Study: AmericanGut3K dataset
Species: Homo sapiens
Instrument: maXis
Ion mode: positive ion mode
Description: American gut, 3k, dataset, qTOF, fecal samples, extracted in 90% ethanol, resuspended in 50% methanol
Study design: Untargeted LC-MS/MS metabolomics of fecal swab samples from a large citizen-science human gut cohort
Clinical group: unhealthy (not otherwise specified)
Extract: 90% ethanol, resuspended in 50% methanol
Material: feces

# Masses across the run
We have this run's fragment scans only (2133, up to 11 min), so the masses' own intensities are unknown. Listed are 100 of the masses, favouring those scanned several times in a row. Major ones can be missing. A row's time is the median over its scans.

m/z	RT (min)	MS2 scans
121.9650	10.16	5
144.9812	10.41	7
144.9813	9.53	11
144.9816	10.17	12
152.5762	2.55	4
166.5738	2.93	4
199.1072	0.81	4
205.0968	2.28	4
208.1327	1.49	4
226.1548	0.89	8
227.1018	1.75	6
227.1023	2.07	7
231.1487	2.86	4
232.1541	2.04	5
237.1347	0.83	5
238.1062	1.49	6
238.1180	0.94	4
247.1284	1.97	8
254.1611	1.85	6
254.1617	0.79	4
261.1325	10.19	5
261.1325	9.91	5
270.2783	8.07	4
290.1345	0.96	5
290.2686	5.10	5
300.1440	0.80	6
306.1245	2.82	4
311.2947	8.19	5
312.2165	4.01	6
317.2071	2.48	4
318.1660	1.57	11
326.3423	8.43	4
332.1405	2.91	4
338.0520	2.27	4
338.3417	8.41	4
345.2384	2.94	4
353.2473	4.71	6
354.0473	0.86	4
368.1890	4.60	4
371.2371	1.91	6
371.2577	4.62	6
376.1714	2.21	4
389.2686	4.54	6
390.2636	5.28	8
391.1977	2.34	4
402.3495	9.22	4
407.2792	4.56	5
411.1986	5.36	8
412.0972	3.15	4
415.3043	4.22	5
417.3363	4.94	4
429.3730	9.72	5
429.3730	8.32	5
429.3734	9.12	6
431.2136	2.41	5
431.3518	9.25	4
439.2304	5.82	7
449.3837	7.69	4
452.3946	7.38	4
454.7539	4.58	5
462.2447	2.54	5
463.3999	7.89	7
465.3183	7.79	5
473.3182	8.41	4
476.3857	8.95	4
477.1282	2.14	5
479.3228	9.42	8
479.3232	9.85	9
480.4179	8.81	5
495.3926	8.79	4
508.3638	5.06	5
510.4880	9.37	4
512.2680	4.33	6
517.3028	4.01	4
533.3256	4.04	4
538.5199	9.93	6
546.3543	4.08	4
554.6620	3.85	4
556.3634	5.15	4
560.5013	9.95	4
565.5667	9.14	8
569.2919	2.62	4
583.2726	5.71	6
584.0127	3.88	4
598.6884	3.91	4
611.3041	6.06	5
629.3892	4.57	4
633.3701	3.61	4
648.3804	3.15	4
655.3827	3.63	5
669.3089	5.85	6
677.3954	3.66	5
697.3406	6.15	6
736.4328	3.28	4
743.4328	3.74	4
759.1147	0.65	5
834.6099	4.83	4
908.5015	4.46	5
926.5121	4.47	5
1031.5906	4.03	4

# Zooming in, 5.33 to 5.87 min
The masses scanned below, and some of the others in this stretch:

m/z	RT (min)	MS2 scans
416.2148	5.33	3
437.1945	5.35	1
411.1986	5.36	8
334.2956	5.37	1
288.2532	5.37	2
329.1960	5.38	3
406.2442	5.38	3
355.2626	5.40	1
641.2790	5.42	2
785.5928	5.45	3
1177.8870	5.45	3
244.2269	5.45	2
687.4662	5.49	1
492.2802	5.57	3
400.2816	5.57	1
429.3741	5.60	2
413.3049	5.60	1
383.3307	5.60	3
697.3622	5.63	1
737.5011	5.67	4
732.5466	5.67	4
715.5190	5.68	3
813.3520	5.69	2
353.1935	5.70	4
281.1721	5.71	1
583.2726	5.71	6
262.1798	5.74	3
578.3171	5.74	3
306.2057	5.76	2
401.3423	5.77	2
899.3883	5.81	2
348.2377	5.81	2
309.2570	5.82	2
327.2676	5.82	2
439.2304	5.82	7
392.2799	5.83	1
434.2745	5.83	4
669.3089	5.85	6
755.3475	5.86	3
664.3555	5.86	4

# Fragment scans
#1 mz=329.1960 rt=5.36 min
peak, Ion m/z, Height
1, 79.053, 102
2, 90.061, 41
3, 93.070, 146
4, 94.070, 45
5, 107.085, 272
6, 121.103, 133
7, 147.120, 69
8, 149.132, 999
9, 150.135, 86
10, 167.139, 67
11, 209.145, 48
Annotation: Best ion formula, uncertain: C17H29O6+. A better scan would help confirm this. Confidence 0.81.
Annotated peaks: m/z 93.070 C7H9+; m/z 107.085 C8H11+; m/z 149.132 C11H17+ (C6H12O6 lost)

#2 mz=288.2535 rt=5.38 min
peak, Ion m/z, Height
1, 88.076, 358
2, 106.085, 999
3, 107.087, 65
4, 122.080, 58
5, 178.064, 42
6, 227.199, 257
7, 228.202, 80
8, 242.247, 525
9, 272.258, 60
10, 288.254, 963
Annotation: Likely Lauryl diethanolamide, CCCCCCCCCCCC(=O)N(CCO)CCO or a close isomer (C16H33NO3, [M+H]+). Confidence 0.80.
Annotated peaks: m/z 88.076 C4H10NO+; m/z 106.085 C4H12NO2+ (C12H22O lost); m/z 122.080 C4H12NO3+ (C12H22 lost); m/z 227.199 C14H27O2+ (C2H7NO lost); m/z 242.247 C15H32NO+ (CH2O2 lost); m/z 288.254 C16H34NO3+ precursor

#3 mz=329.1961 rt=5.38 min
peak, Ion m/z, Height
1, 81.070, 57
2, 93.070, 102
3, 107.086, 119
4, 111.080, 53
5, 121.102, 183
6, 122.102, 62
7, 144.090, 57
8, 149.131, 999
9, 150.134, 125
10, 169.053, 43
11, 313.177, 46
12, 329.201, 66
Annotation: Likely formula C17H28O6 ([M+H]+, ion C17H29O6+). A better scan would help confirm this. Confidence 0.75.
Annotated peaks: m/z 81.070 C6H9+; m/z 93.070 C7H9+; m/z 107.086 C8H11+; m/z 111.080 C7H11O+; m/z 149.131 C11H17+ (C6H12O6 lost)

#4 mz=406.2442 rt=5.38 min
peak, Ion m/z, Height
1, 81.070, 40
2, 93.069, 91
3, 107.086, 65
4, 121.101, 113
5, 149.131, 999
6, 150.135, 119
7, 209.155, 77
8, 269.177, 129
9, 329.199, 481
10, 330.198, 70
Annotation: Best ion formula, uncertain: C19H36NO8+. A better scan would help confirm this. Confidence 0.86.
Annotated peaks: m/z 81.070 C6H9+; m/z 93.069 C7H9+; m/z 107.086 C8H11+; m/z 121.101 C9H13+; m/z 149.131 C11H17+; m/z 269.177 C18H23NO+•

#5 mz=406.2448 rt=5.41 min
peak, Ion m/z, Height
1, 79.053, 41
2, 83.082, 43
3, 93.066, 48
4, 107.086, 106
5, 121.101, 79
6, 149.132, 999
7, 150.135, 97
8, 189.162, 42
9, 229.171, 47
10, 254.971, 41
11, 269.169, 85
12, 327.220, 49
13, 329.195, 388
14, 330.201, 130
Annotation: Best ion formula, uncertain: C19H36NO8+. A better scan would help confirm this. Confidence 0.75.
Annotated peaks: m/z 121.101 C9H13+; m/z 149.132 C11H17+; m/z 329.195 C17H29O6+ (C2H7NO2 lost)

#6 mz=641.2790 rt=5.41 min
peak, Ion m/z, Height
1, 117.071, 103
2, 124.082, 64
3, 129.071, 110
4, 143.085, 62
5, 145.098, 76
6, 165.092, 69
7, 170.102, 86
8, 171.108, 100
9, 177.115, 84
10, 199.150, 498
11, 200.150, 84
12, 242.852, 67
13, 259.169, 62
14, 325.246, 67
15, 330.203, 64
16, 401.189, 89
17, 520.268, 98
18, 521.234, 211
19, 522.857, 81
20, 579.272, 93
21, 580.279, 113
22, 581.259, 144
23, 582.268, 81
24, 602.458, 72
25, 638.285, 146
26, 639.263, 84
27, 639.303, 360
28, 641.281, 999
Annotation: Mass differences fit C2H4O2 to 581.259. Small ions: 143.085 C11H11+.

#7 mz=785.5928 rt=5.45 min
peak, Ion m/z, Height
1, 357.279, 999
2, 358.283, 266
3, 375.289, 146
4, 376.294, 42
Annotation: The ion is C48H81O8+. Confidence 1.00. Likely class: Steroids and steroid derivatives.
Annotated peaks: m/z 357.279 C24H37O2+; m/z 375.289 C24H39O3+

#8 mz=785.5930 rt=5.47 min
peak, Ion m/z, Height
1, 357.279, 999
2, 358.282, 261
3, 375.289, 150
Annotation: The ion is C48H81O8+. Confidence 1.00.
Annotated peaks: m/z 357.279 C24H37O2+; m/z 375.289 C24H39O3+

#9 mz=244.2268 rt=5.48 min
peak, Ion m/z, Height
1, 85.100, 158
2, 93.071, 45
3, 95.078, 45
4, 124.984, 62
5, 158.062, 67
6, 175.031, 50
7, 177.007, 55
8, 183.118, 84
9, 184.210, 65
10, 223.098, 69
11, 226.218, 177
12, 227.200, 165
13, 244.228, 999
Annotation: Best ion formula, uncertain: C14H30NO2+.

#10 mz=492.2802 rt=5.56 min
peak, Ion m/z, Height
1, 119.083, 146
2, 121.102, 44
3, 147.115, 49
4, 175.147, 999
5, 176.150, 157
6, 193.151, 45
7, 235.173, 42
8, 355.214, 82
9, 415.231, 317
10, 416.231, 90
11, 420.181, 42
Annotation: Likely formula C23H38O10 ([M+NH4]+, ion C23H42NO10+). A better scan would help confirm this. Confidence 0.87.
Annotated peaks: m/z 121.102 C9H13+; m/z 175.147 C13H19+; m/z 415.231 C21H35O8+ (C2H7NO2 lost)

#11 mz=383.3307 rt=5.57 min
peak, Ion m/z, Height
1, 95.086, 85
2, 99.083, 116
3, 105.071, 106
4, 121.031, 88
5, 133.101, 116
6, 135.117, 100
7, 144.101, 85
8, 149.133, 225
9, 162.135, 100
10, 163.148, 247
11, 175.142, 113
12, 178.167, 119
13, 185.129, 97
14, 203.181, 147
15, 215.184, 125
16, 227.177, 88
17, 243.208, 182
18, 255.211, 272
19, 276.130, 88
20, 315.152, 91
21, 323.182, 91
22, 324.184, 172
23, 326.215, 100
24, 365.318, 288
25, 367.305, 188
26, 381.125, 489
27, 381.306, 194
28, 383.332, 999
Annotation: Best ion formula, uncertain: C27H43O+.

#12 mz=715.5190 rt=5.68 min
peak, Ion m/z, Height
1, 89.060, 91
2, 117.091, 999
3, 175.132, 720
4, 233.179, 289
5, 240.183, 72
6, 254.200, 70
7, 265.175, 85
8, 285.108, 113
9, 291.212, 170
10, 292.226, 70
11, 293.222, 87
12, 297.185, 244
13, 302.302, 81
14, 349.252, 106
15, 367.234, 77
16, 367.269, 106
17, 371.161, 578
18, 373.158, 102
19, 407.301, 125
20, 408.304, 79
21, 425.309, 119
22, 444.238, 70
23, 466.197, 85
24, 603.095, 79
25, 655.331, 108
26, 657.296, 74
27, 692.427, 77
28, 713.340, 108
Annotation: The ion is C36H75O13+. Confidence 0.93.
Candidates for C36H74O13 [M+H]+, with the chance of each: OCCCOCCCOCCCOCCCOCCCOCCCOCCCOCCCOCCCOCCCOCCCOCCCO (0.10); PPG (12), CC(O)COC(C)COC(C)COC(C)COC(C)COC(C)COC(C)COC(C)COC(C)COC(C)COC(C)COC(C)CO (0.09); COCCOCCCOCCCOCCCOCCCOCCCOCCCOCCCOCCCOCCCOCCCOCCCO (0.06); not listed (0.75)
Annotated peaks: m/z 89.060 C4H9O2+; m/z 117.091 C6H13O2+; m/z 175.132 C9H19O3+; m/z 297.185 C20H25O2+; m/z 349.252 C25H33O+; m/z 367.269 C18H39O7+; m/z 407.301 C21H43O7+; m/z 425.309 C21H45O8+

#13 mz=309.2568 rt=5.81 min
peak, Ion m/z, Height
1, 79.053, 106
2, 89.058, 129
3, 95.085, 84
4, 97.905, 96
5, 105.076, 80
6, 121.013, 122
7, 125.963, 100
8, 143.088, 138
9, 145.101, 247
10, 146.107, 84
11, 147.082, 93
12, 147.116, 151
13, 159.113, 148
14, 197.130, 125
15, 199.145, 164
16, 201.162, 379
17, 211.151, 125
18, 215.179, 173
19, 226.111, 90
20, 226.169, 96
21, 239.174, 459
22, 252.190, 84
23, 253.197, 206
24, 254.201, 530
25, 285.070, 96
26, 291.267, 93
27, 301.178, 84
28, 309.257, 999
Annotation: Best ion formula, uncertain: C23H33+. May be an in-source fragment.

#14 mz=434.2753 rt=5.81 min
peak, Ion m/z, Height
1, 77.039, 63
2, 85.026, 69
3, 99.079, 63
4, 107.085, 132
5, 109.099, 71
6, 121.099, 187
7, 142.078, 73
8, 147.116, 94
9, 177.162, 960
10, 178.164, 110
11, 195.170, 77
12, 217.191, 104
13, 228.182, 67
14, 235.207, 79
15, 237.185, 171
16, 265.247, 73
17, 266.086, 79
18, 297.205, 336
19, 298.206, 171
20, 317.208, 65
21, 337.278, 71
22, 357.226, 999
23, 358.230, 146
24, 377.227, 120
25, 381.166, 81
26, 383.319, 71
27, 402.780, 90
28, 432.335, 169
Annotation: Likely formula C21H36O8 ([M+NH4]+, ion C21H40NO8+). Confidence 0.92.
Candidates for C21H36O8 [M+NH4]+, with the chance of each: [7-acetyloxy-4,4-bis(3-acetyloxypropyl)heptyl] acetate, CC(=O)OCCCC(CCCOC(C)=O)(CCCOC(C)=O)CCCOC(C)=O (0.07); [(2S,3S,4R)-2,3,4-triacetyloxytridecyl] acetate, CCCCCCCCCC(OC(C)=O)C(OC(C)=O)C(COC(C)=O)OC(C)=O (0.05); not listed (0.88)
Annotated peaks: m/z 77.039 C6H5+; m/z 107.085 C8H11+; m/z 147.116 C11H15+; m/z 177.162 C13H21+; m/z 237.185 C15H25O2+ (C6H15NO6 lost); m/z 266.086 C9H16NO8+ (C12H24 lost); m/z 297.205 C17H29O4+ (C4H11NO4 lost); m/z 357.226 C19H33O6+ (C2H7NO2 lost)

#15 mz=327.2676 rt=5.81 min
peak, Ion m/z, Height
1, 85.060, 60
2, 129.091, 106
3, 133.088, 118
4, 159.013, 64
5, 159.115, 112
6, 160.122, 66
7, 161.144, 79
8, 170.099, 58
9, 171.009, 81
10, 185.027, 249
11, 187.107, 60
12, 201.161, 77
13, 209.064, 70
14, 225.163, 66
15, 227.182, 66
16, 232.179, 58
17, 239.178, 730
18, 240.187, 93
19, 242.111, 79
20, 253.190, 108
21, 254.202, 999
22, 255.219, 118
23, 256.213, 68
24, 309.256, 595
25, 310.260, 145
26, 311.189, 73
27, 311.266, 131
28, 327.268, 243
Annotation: Best ion formula, uncertain: C23H35O+. Confidence 0.81.
Candidates for C23H34O [M+H]+, with the chance of each: C=C1C=CCC23CCC4C(CCC5CC(O)CCC54C)C2CCC13 (0.15); not listed (0.85)
Annotated peaks: m/z 225.163 C17H21+ (C6H14O lost); m/z 239.178 C18H23+ (C5H12O lost); m/z 254.202 C19H26+•; m/z 309.256 C23H33+ (H2O lost); m/z 327.268 C23H35O+ precursor

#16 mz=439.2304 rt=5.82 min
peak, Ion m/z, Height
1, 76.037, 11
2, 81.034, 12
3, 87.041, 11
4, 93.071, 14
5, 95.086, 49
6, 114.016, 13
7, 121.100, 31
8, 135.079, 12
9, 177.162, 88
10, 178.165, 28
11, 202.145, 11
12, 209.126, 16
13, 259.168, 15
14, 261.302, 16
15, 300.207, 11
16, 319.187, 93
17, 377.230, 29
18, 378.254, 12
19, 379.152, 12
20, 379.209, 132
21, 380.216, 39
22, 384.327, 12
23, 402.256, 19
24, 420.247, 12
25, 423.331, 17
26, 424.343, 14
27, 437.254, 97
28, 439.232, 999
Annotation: Appears at about the same time as scan 14, and together they fit one molecule, C21H36O8, as [M+NH4]+ there and [M+Na]+ here. So this ion is probably C21H36NaO8+.
Annotated peaks: m/z 81.034 C5H5O+; m/z 95.086 C7H11+; m/z 177.162 C13H21+; m/z 319.187 C17H28NaO4+ (C4H8O4 lost); m/z 377.230 C20H34NaO5+ (CH2O3 lost); m/z 379.209 C19H32NaO6+ (C2H4O2 lost); m/z 439.232 C21H36NaO8+ precursor

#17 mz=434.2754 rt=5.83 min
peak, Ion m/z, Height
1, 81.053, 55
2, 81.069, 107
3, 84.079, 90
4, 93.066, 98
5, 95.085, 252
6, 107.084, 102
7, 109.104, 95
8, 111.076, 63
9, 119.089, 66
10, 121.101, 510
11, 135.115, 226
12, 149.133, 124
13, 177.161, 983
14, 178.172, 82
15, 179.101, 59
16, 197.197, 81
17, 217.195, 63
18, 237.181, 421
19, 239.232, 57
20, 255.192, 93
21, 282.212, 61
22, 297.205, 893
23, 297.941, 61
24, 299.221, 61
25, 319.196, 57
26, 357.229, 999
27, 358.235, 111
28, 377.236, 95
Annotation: The ion is C21H40NO8+. A better scan would help confirm this.

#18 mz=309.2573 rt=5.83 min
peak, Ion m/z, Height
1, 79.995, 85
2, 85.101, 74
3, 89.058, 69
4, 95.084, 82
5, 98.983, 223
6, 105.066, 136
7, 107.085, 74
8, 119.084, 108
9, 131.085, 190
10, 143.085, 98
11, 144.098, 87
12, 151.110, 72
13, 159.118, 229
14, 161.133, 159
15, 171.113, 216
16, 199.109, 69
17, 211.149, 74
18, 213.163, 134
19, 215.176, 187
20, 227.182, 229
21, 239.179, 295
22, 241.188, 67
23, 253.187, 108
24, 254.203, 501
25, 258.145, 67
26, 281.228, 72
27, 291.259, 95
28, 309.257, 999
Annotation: Best ion formula, uncertain: C23H33+.

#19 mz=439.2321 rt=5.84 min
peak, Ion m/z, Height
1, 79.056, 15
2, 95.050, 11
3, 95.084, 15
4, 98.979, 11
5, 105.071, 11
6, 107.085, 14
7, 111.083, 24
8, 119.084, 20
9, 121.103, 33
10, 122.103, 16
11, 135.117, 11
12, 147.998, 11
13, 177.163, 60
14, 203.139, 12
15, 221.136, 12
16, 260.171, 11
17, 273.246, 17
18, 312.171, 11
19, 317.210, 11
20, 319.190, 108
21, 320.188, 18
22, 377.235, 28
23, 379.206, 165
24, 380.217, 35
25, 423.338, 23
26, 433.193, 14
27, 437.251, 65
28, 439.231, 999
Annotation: Elutes with scan 14, and together they fit one molecule, C21H36O8, as [M+NH4]+ there and [M+Na]+ here. So this ion is probably C21H36NaO8+.

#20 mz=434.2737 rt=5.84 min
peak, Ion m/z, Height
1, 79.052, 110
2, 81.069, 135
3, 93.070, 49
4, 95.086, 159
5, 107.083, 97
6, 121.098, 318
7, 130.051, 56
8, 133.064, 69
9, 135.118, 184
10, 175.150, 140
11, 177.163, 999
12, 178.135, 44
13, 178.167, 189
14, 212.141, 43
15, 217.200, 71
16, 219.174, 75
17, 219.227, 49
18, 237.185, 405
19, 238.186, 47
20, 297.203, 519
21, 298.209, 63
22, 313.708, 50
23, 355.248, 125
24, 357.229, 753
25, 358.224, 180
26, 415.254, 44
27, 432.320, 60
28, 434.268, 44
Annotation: Best ion formula, uncertain: C21H40NO8+. A better scan would help confirm this.

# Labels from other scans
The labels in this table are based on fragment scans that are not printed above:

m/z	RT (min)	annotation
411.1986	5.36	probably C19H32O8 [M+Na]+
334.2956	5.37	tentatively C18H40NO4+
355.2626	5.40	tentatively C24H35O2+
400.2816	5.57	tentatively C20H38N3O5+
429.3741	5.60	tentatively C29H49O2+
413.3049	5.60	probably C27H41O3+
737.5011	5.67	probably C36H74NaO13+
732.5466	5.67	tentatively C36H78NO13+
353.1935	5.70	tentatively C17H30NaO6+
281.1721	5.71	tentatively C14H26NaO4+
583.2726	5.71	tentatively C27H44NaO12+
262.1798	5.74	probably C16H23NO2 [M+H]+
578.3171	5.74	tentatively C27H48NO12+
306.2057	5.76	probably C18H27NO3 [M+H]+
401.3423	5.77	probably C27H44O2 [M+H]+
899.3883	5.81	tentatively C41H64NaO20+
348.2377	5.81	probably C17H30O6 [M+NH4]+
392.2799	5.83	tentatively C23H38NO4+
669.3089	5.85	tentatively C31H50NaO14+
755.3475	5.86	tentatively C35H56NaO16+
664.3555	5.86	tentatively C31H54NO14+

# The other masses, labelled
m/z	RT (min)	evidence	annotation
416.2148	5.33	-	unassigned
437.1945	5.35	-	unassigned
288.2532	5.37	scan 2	likely Lauryl diethanolamide or an isomer, C16H33NO3 [M+H]+, usually a lab contaminant
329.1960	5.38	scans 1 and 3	probably C17H28O6 [M+H]+
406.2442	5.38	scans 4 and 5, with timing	probably [M+NH4]+ of the molecule that gives 411.1986 (C19H32O8)
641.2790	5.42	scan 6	unassigned
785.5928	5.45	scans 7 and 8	C48H81O8+
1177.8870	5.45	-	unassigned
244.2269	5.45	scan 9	tentatively C14H30NO2+
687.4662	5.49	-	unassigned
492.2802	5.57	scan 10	probably C23H38O10 [M+NH4]+
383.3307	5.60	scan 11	tentatively C27H43O+
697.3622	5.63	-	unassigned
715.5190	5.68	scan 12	C36H75O13+
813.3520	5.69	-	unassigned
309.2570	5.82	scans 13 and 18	tentatively C23H33+
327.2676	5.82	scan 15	tentatively C23H35O+
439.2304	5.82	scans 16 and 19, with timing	probably [M+Na]+ of the molecule that gives 434.2745 (C21H36O8)
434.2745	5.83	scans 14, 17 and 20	probably C21H36O8 [M+NH4]+

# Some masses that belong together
- At 5.36 min, 2 masses probably come from one molecule, C19H32O8: 411.1986 [M+Na]+ and 406.2442 [M+NH4]+.
- At 5.83 min, 2 masses probably come from one molecule, C21H36O8: 434.2745 [M+NH4]+ and 439.2304 [M+Na]+.